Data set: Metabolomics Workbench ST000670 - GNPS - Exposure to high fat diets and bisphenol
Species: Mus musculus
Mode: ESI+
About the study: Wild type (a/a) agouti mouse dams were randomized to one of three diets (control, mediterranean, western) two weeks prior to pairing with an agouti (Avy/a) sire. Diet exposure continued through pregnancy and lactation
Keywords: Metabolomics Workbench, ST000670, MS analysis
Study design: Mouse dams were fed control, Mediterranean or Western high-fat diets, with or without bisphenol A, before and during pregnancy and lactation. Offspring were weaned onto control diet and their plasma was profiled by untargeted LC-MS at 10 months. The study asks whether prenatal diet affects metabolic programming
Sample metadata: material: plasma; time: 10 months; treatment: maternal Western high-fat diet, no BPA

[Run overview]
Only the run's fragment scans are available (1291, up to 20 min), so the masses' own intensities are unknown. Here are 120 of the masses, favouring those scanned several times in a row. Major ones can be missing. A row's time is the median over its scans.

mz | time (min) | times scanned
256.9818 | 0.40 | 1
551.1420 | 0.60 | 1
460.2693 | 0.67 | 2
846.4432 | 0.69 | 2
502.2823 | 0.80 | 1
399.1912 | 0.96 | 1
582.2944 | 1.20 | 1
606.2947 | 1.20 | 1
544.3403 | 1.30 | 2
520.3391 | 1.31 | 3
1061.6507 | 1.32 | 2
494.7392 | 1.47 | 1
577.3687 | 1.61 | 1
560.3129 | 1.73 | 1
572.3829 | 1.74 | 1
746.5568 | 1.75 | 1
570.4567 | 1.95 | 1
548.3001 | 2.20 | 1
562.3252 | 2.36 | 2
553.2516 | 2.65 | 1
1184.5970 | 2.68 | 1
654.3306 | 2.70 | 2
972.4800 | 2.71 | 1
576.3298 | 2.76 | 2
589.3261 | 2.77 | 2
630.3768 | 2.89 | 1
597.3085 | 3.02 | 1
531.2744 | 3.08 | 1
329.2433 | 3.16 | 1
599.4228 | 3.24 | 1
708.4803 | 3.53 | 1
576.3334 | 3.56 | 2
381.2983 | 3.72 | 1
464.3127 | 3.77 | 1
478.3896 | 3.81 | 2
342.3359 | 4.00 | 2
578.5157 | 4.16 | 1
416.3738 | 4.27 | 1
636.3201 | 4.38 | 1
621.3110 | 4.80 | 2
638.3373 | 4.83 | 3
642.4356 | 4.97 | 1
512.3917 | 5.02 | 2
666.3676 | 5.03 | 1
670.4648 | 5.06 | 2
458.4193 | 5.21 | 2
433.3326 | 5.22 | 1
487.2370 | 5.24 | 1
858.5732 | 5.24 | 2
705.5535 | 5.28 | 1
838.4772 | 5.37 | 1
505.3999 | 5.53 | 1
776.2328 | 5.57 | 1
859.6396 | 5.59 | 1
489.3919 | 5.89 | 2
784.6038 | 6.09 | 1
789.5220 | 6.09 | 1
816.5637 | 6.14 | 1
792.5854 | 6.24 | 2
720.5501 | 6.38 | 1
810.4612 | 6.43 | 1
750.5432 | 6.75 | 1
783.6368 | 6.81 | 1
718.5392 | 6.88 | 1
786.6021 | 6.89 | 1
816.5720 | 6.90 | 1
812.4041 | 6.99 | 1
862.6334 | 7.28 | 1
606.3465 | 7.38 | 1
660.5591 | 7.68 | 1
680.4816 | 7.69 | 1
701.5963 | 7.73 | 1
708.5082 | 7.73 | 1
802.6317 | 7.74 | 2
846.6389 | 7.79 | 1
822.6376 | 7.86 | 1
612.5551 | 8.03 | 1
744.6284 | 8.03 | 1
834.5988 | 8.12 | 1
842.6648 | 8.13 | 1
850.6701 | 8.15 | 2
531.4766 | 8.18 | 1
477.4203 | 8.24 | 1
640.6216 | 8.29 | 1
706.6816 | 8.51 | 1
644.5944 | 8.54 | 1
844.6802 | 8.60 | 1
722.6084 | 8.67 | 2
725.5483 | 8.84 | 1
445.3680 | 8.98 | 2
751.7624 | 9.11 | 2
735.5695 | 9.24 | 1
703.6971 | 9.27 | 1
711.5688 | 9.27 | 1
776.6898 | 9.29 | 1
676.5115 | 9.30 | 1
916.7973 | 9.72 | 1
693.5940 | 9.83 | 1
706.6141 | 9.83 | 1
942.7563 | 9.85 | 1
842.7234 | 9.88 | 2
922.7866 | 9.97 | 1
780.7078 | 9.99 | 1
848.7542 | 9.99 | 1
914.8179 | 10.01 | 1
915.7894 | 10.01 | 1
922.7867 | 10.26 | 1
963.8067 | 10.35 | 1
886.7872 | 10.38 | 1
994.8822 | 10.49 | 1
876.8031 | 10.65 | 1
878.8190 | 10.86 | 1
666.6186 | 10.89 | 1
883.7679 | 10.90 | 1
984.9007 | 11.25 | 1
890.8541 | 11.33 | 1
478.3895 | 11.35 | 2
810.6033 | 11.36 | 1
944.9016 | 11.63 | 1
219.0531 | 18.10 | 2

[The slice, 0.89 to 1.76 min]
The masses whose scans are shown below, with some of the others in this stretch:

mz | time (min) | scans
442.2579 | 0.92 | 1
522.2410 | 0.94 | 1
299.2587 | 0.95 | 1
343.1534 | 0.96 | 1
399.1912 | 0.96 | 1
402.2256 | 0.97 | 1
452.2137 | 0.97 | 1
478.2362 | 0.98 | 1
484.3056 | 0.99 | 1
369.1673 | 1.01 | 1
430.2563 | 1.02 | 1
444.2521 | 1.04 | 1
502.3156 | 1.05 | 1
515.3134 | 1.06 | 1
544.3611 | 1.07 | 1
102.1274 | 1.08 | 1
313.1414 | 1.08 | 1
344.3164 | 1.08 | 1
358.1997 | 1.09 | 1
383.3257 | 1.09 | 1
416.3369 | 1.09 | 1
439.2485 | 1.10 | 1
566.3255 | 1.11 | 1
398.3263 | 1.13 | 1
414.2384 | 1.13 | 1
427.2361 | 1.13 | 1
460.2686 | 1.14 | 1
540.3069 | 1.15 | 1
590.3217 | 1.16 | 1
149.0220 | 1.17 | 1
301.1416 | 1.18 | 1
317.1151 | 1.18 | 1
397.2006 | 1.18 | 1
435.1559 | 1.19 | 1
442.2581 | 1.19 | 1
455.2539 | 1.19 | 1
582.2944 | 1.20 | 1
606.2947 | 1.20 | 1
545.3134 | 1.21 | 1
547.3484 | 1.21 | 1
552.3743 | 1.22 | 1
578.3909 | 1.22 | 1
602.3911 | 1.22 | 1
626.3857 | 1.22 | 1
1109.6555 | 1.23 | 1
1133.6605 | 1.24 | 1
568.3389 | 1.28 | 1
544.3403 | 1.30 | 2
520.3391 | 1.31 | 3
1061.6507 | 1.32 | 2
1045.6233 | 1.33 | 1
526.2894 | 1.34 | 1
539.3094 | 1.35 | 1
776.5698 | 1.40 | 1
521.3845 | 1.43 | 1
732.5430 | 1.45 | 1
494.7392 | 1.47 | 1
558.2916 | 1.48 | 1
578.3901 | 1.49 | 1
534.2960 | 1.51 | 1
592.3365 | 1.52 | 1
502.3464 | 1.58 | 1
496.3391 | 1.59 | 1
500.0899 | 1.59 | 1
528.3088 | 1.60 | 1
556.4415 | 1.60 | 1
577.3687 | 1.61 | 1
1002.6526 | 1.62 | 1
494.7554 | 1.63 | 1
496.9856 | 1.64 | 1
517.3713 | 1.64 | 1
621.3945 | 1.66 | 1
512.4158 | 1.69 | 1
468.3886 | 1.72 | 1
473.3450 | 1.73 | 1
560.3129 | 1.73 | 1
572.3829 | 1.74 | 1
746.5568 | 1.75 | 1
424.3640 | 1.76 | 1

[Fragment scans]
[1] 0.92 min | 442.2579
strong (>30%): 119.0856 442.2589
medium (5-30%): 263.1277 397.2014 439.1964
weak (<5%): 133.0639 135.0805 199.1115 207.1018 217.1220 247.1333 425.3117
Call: Best ion formula, uncertain: C26H36NO5+. Confidence 0.56.
Assigned peaks: 119.0856: C9H11+; 133.0639: C9H9O+; 135.0805: C9H11O+; 199.1115: C14H15O+; 207.1018: C12H15O3+; 217.1220: C14H17O2+; 247.1333: C15H19O3+; 263.1277: C15H19O4+; 397.2014: C24H29O5+ (C2H7N lost); 442.2589: C26H36NO5+ (precursor)

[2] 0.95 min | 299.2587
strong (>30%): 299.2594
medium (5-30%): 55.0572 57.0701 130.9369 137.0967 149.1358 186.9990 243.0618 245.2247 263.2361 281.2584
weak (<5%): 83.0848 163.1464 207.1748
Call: The ion is C18H35O3+.

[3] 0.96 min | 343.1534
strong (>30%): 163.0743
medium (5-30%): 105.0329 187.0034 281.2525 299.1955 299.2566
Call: Tentatively Di(propylene glycol) dibenzoate, CC(COCC(C)OC(=O)c1ccccc1)OC(=O)c1ccccc1 (C20H22O5, [M+H]+).

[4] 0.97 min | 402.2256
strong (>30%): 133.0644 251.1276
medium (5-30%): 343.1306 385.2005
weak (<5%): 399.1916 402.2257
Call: Best ion formula, uncertain: C23H32NO5+. Confidence 0.67.
Assigned peaks: 133.0644: C9H9O+; 251.1276: C14H19O4+; 385.2005: C23H29O5+ (NH3 lost); 402.2257: C23H32NO5+ (precursor)

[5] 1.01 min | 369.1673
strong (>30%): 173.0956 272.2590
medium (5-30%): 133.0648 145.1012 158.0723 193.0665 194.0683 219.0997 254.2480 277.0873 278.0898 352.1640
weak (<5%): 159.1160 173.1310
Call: Best ion formula, uncertain: C20H26NaO5+. Some main peaks are unassigned, so the spectrum may be mixed.

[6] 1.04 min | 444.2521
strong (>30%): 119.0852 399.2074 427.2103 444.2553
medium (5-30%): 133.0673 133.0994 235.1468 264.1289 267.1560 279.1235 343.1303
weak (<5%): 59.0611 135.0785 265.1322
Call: Low-mass fragments fit 119.0852 C9H11+, 59.0611 C2H7N2+. No formula scored well. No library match.

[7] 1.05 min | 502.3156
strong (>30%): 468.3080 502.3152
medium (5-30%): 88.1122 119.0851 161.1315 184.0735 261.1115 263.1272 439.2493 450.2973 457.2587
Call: Low-mass fragments fit 119.0851 C9H11+, 88.1122 C5H14N+. No formula scored well. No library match.

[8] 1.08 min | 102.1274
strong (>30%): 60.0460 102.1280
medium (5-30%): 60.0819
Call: Best ion formula, uncertain: C6H16N+.

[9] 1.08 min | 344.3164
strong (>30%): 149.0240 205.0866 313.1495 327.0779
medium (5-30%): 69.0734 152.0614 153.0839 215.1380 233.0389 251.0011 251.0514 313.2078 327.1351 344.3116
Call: Best ion formula, uncertain: C20H42NO3+. Some main peaks are unassigned, so the spectrum may be mixed.

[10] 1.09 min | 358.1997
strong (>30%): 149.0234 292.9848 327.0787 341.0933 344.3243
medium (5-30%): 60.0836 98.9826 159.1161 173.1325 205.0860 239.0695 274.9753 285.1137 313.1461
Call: Low-mass fragments fit 173.1325 C13H17+, 159.1161 C12H15+. No formula scored well. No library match.

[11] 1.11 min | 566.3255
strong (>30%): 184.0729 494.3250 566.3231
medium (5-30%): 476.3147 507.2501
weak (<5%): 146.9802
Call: Likely the lipid LPC 20:4 (C28H50NO7P, [M+Na]+). Confidence 0.79.
Assigned peaks: 476.3147: C24H47NO6P+ (C4H3NaO lost); 494.3250: C24H49NO7P+ (C4HNa lost); 507.2501: C25H41NaO7P+ (C3H9N lost); 566.3231: C28H50NNaO7P+ (precursor)

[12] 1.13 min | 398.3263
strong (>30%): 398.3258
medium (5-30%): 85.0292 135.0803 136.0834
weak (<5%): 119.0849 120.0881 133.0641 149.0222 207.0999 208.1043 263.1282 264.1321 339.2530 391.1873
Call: Best ion formula, uncertain: C23H44NO4+.

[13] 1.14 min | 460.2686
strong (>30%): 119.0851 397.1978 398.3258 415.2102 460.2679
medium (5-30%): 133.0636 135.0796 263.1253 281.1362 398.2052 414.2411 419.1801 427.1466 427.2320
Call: Mass differences fit C2H7N to 415.2102. Low-mass fragments fit 119.0851 C9H11+. No formula scored well. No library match.

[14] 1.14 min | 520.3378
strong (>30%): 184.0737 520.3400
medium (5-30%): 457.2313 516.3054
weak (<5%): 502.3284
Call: C26H51NO7P+; most likely C26H50NO7P as [M+H]+. No structure assigned. Confidence 0.82. Class: Glycerophospholipids.
Assigned peaks: 184.0737: C5H15NO4P+; 502.3284: C26H49NO6P+ (H2O lost); 520.3400: C26H51NO7P+ (precursor)

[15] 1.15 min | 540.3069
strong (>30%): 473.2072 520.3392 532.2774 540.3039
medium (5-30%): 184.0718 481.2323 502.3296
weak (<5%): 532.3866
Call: Best ion formula, uncertain: C26H48NNaO7P+. Some main peaks are unassigned, so the spectrum may be mixed.

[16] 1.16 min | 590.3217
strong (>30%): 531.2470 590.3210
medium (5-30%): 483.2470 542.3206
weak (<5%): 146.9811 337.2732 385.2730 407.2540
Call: A weak lead: LPC 22:6, C30H50NO7P, [M+Na]+. Confidence 0.61.
Assigned peaks: 146.9811: C2H5NaO4P+; 483.2470: C23H41NaO7P+; 531.2470: C27H41NaO7P+ (C3H9N lost); 590.3210: C30H50NNaO7P+ (precursor)

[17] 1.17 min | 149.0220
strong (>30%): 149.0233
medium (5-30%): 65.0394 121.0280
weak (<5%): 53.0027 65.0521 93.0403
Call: Mass differences fit CO to 121.0280. Low-mass fragments fit 65.0394 C5H5+. No formula scored well. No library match.

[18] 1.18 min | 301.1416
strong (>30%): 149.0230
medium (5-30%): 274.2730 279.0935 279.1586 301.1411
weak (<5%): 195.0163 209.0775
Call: C16H22NaO4+; most likely C16H22O4 as [M+Na]+. No structure assigned. Confidence 0.88. Class: Benzene and substituted derivatives. This scan alone may not settle the call.
Assigned peaks: 149.0230: C8H5O3+; 209.0775: C9H14NaO4+ (C7H8 lost); 301.1411: C16H22NaO4+ (precursor)

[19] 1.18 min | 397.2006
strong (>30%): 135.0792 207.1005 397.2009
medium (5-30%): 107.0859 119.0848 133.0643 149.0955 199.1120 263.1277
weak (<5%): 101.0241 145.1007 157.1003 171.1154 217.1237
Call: Best ion formula, uncertain: C24H29O5+. Confidence 0.58.
Candidates for C24H30O6 [M+H-H2O]+, with the chance of each: Dimethyldibenzylidene sorbitol, Cc1ccc(C2OC3COC(c4ccc(C)c(C)c4)OC3C(C(O)CO)O2)cc1C 10%; Cc1cc(C)cc(C2OC3COC(c4cc(C)cc(C)c4)OC3C(C(O)CO)O2)c1 3%; something else 87%
Assigned peaks: 101.0241: C4H5O3+; 107.0859: C8H11+; 119.0848: C9H11+; 133.0643: C9H9O+; 145.1007: C11H13+; 149.0955: C10H13O+; 157.1003: C12H13+; 199.1120: C14H15O+; 207.1005: C12H15O3+; 217.1237: C14H17O2+; 263.1277: C15H19O4+; 397.2009: C24H29O5+ (precursor)

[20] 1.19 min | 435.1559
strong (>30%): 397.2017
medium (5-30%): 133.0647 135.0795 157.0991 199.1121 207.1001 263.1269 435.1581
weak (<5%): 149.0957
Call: Best ion formula, uncertain: C22H28O7P+. Possibly formed in the source. Some main peaks are unassigned, so the spectrum may be mixed.

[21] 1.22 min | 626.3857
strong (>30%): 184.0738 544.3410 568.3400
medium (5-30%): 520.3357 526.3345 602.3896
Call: Candidate ion formulas, none certain: C40H52NO5+, score 0.34. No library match.

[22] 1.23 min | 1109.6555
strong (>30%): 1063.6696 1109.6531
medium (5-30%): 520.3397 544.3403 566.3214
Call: The ion is C56H100N2NaO14P2+. Another ion of the same compound would help confirm this.

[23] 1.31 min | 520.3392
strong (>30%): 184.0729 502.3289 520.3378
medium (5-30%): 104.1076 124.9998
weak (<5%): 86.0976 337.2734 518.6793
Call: [M+H]+ of LPC 18:2, C26H50NO7P (rule-based lipid annotation). Double-bond position and branching are not determined.
Assigned peaks: 104.1076: C5H14NO+; 124.9998: C2H6O4P+; 184.0729: C5H15NO4P+; 337.2734: C21H37O3+; 502.3289: C26H49NO6P+ (H2O lost); 520.3378: C26H51NO7P+ (precursor)

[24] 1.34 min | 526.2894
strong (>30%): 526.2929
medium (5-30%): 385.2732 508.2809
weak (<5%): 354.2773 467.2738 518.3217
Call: Candidate ion formulas, none certain: C27H41N3NaO6+, score 0.27; C29H40N3O6+, score 0.08. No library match.

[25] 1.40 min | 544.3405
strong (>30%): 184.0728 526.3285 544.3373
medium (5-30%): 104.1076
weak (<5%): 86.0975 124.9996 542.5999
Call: Level 3: LPC 20:4 | C28H50NO7P | [M+H]+. Double-bond position and branching are not determined.
Assigned peaks: 104.1076: C5H14NO+; 124.9996: C2H6O4P+; 184.0728: C5H15NO4P+; 526.3285: C28H49NO6P+ (H2O lost); 544.3373: C28H51NO7P+ (precursor)

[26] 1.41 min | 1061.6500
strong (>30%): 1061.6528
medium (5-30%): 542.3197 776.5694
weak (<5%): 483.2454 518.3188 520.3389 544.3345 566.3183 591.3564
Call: Best ion formula, uncertain: C52H100N2NaO14P2+. Another ion of the same compound would help confirm this.

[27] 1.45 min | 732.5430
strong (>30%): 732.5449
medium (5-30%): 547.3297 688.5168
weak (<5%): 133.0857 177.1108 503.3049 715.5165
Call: Best ion formula, uncertain: C36H78NO13+. This scan alone may not settle the call.

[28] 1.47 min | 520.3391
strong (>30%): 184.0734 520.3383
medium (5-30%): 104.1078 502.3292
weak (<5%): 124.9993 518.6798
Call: [M+H]+ of LPC 18:2, C26H50NO7P (rule-based lipid annotation). The chain is known only by its carbons and double bonds.
Assigned peaks: 104.1078: C5H14NO+; 124.9993: C2H6O4P+; 184.0734: C5H15NO4P+; 502.3292: C26H49NO6P+ (H2O lost); 520.3383: C26H51NO7P+ (precursor)

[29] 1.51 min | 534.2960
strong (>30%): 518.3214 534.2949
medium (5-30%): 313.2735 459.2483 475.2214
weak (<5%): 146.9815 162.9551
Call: Best ion formula, uncertain: C24H50KNO7P+. This scan alone may not settle the call.

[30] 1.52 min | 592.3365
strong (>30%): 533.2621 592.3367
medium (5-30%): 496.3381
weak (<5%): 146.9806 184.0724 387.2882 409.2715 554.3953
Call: A weak lead: LPC 22:5, C30H52NO7P, [M+Na]+. Confidence 0.64.
Assigned peaks: 533.2621: C27H43NaO7P+ (C3H9N lost); 592.3367: C30H52NNaO7P+ (precursor)

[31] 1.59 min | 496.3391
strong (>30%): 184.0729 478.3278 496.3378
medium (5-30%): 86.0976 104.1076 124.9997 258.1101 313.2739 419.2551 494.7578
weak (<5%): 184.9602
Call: LPC 16:0, C24H50NO7P, [M+H]+; lysophosphatidylcholine by its class-specific fragments.
Assigned peaks: 104.1076: C5H14NO+; 124.9997: C2H6O4P+; 184.0729: C5H15NO4P+; 258.1101: C8H21NO6P+; 313.2739: C19H37O3+; 419.2551: C21H40O6P+; 478.3278: C24H49NO6P+ (H2O lost); 496.3378: C24H51NO7P+ (precursor)

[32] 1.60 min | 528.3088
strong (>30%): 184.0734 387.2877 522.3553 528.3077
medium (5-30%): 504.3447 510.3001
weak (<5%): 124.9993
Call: Best ion formula, uncertain: C27H47NO7P+. Confidence 0.76. Class: Glycerophospholipids.
Assigned peaks: 124.9993: C2H6O4P+; 184.0734: C5H15NO4P+; 387.2877: C25H39O3+; 510.3001: C27H45NO6P+ (H2O lost); 528.3077: C27H47NO7P+ (precursor)

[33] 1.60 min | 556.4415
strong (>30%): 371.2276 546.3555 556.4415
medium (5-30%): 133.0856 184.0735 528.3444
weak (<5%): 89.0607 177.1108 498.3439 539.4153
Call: The ion is C28H62NO9+. Confidence 0.98. Class: Organooxygen compounds.
Assigned peaks: 89.0607: C4H9O2+; 133.0856: C6H13O3+; 371.2276: C16H35O9+; 539.4153: C28H59O9+ (NH3 lost); 556.4415: C28H62NO9+ (precursor)

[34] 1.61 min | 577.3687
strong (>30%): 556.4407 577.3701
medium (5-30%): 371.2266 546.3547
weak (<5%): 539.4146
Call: Best ion formula, uncertain: C28H58KO9+. Another ion of the same compound would help confirm this.

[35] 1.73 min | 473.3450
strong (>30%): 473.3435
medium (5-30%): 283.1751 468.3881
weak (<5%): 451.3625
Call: Best ion formula, uncertain: C24H50NaO7+.

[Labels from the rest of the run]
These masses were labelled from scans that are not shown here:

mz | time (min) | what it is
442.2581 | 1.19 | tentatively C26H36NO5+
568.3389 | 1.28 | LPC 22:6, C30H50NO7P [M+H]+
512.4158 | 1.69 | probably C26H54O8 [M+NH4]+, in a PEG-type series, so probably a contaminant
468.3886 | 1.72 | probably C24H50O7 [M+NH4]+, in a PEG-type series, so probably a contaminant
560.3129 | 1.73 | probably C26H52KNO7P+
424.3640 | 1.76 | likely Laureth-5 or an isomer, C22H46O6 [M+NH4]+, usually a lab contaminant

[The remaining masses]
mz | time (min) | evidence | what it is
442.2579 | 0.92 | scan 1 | tentatively C26H36NO5+
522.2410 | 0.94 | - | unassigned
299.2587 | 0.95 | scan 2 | probably C18H35O3+
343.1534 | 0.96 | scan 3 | tentatively Di(propylene glycol) dibenzoate, C20H22O5 [M+H]+, usually a lab contaminant
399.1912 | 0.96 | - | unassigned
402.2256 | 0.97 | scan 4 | tentatively C23H32NO5+
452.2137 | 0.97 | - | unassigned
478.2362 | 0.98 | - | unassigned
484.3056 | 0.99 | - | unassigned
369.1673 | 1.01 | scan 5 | tentatively C20H26NaO5+ (the spectrum may be mixed)
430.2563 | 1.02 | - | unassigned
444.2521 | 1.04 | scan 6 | unassigned
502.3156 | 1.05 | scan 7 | unassigned
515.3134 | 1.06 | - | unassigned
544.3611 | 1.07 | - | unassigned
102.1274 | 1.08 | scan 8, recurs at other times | tentatively C6H16N+ (perhaps background, or a peak's tail)
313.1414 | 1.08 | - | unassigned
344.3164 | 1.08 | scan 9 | tentatively C20H42NO3+ (the spectrum may be mixed)
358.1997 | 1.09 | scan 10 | unassigned
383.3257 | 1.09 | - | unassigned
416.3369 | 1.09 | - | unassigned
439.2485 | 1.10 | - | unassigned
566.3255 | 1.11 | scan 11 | likely LPC 20:4, C28H50NO7P [M+Na]+
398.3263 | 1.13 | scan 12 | tentatively C23H44NO4+
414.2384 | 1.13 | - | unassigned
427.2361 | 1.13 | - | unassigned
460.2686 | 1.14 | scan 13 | unassigned
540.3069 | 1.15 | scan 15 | tentatively C26H48NNaO7P+ (the spectrum may be mixed)
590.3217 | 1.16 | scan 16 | tentatively LPC 22:6, C30H50NO7P [M+Na]+
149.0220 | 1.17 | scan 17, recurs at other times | unassigned (perhaps background, or a peak's tail)
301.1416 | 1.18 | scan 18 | probably C16H22O4 [M+Na]+
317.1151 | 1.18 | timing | probably [M+K]+ of the molecule that gives 301.1416 (C16H22O4)
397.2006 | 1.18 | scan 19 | tentatively C24H29O5+
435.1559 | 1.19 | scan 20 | tentatively C22H28O7P+ (the spectrum may be mixed)
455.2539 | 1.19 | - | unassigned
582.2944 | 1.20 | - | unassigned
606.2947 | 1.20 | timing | probably [M+K]+ of the molecule that gives 590.3217 (tentatively LPC 22:6)
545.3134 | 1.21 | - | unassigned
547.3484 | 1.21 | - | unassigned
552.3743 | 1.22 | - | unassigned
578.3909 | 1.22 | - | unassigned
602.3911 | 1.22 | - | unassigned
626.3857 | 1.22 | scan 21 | unassigned
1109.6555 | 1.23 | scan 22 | probably C56H100N2NaO14P2+
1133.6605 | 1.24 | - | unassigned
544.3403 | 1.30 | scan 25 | LPC 20:4, C28H50NO7P [M+H]+
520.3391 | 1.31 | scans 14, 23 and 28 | LPC 18:2, C26H50NO7P [M+H]+
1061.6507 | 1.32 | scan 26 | tentatively C52H100N2NaO14P2+
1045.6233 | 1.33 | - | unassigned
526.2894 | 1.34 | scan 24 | unassigned
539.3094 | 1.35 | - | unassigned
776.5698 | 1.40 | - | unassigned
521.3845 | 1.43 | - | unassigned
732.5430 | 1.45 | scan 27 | tentatively C36H78NO13+
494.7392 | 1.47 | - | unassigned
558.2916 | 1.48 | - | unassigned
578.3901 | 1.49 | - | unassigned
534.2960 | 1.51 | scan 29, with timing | probably [M+K]+ of the molecule that gives 496.3391 (LPC 16:0)
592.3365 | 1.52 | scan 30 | tentatively LPC 22:5, C30H52NO7P [M+Na]+
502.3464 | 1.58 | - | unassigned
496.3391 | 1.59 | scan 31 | LPC 16:0, C24H50NO7P [M+H]+
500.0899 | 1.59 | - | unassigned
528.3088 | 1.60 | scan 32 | tentatively C27H47NO7P+
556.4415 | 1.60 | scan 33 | C28H62NO9+, in a PEG-type series, so probably a contaminant
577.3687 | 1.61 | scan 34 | tentatively C28H58KO9+
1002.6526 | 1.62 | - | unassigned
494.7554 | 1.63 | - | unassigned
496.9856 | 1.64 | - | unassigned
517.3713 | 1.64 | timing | probably [M+Na]+ of the molecule that gives 512.4158 (C26H54O8), in a PEG-type series, so probably a contaminant
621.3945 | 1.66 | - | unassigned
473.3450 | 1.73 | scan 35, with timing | probably [M+Na]+ of the molecule that gives 468.3886 (C24H50O7), in a PEG-type series, so probably a contaminant
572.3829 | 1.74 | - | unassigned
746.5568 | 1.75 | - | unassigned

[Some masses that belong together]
- At 1.16 min, 2 masses probably come from one molecule, tentatively LPC 22:6 (C30H50NO7P): 590.3217 [M+Na]+ and 606.2947 [M+K]+.
- At 1.18 min, 2 masses probably come from one molecule, C16H22O4: 301.1416 [M+Na]+ and 317.1151 [M+K]+.
- At 1.59 min, 2 masses probably come from one molecule, LPC 16:0 (C24H50NO7P): 496.3391 [M+H]+ and 534.2960 [M+K]+.
- At 1.69 min, 2 masses probably come from one molecule, C26H54O8, in a PEG-type series, so probably a contaminant: 512.4158 [M+NH4]+ and 517.3713 [M+Na]+.
- At 1.72 min, 2 masses probably come from one molecule, C24H50O7, in a PEG-type series, so probably a contaminant: 468.3886 [M+NH4]+ and 473.3450 [M+Na]+.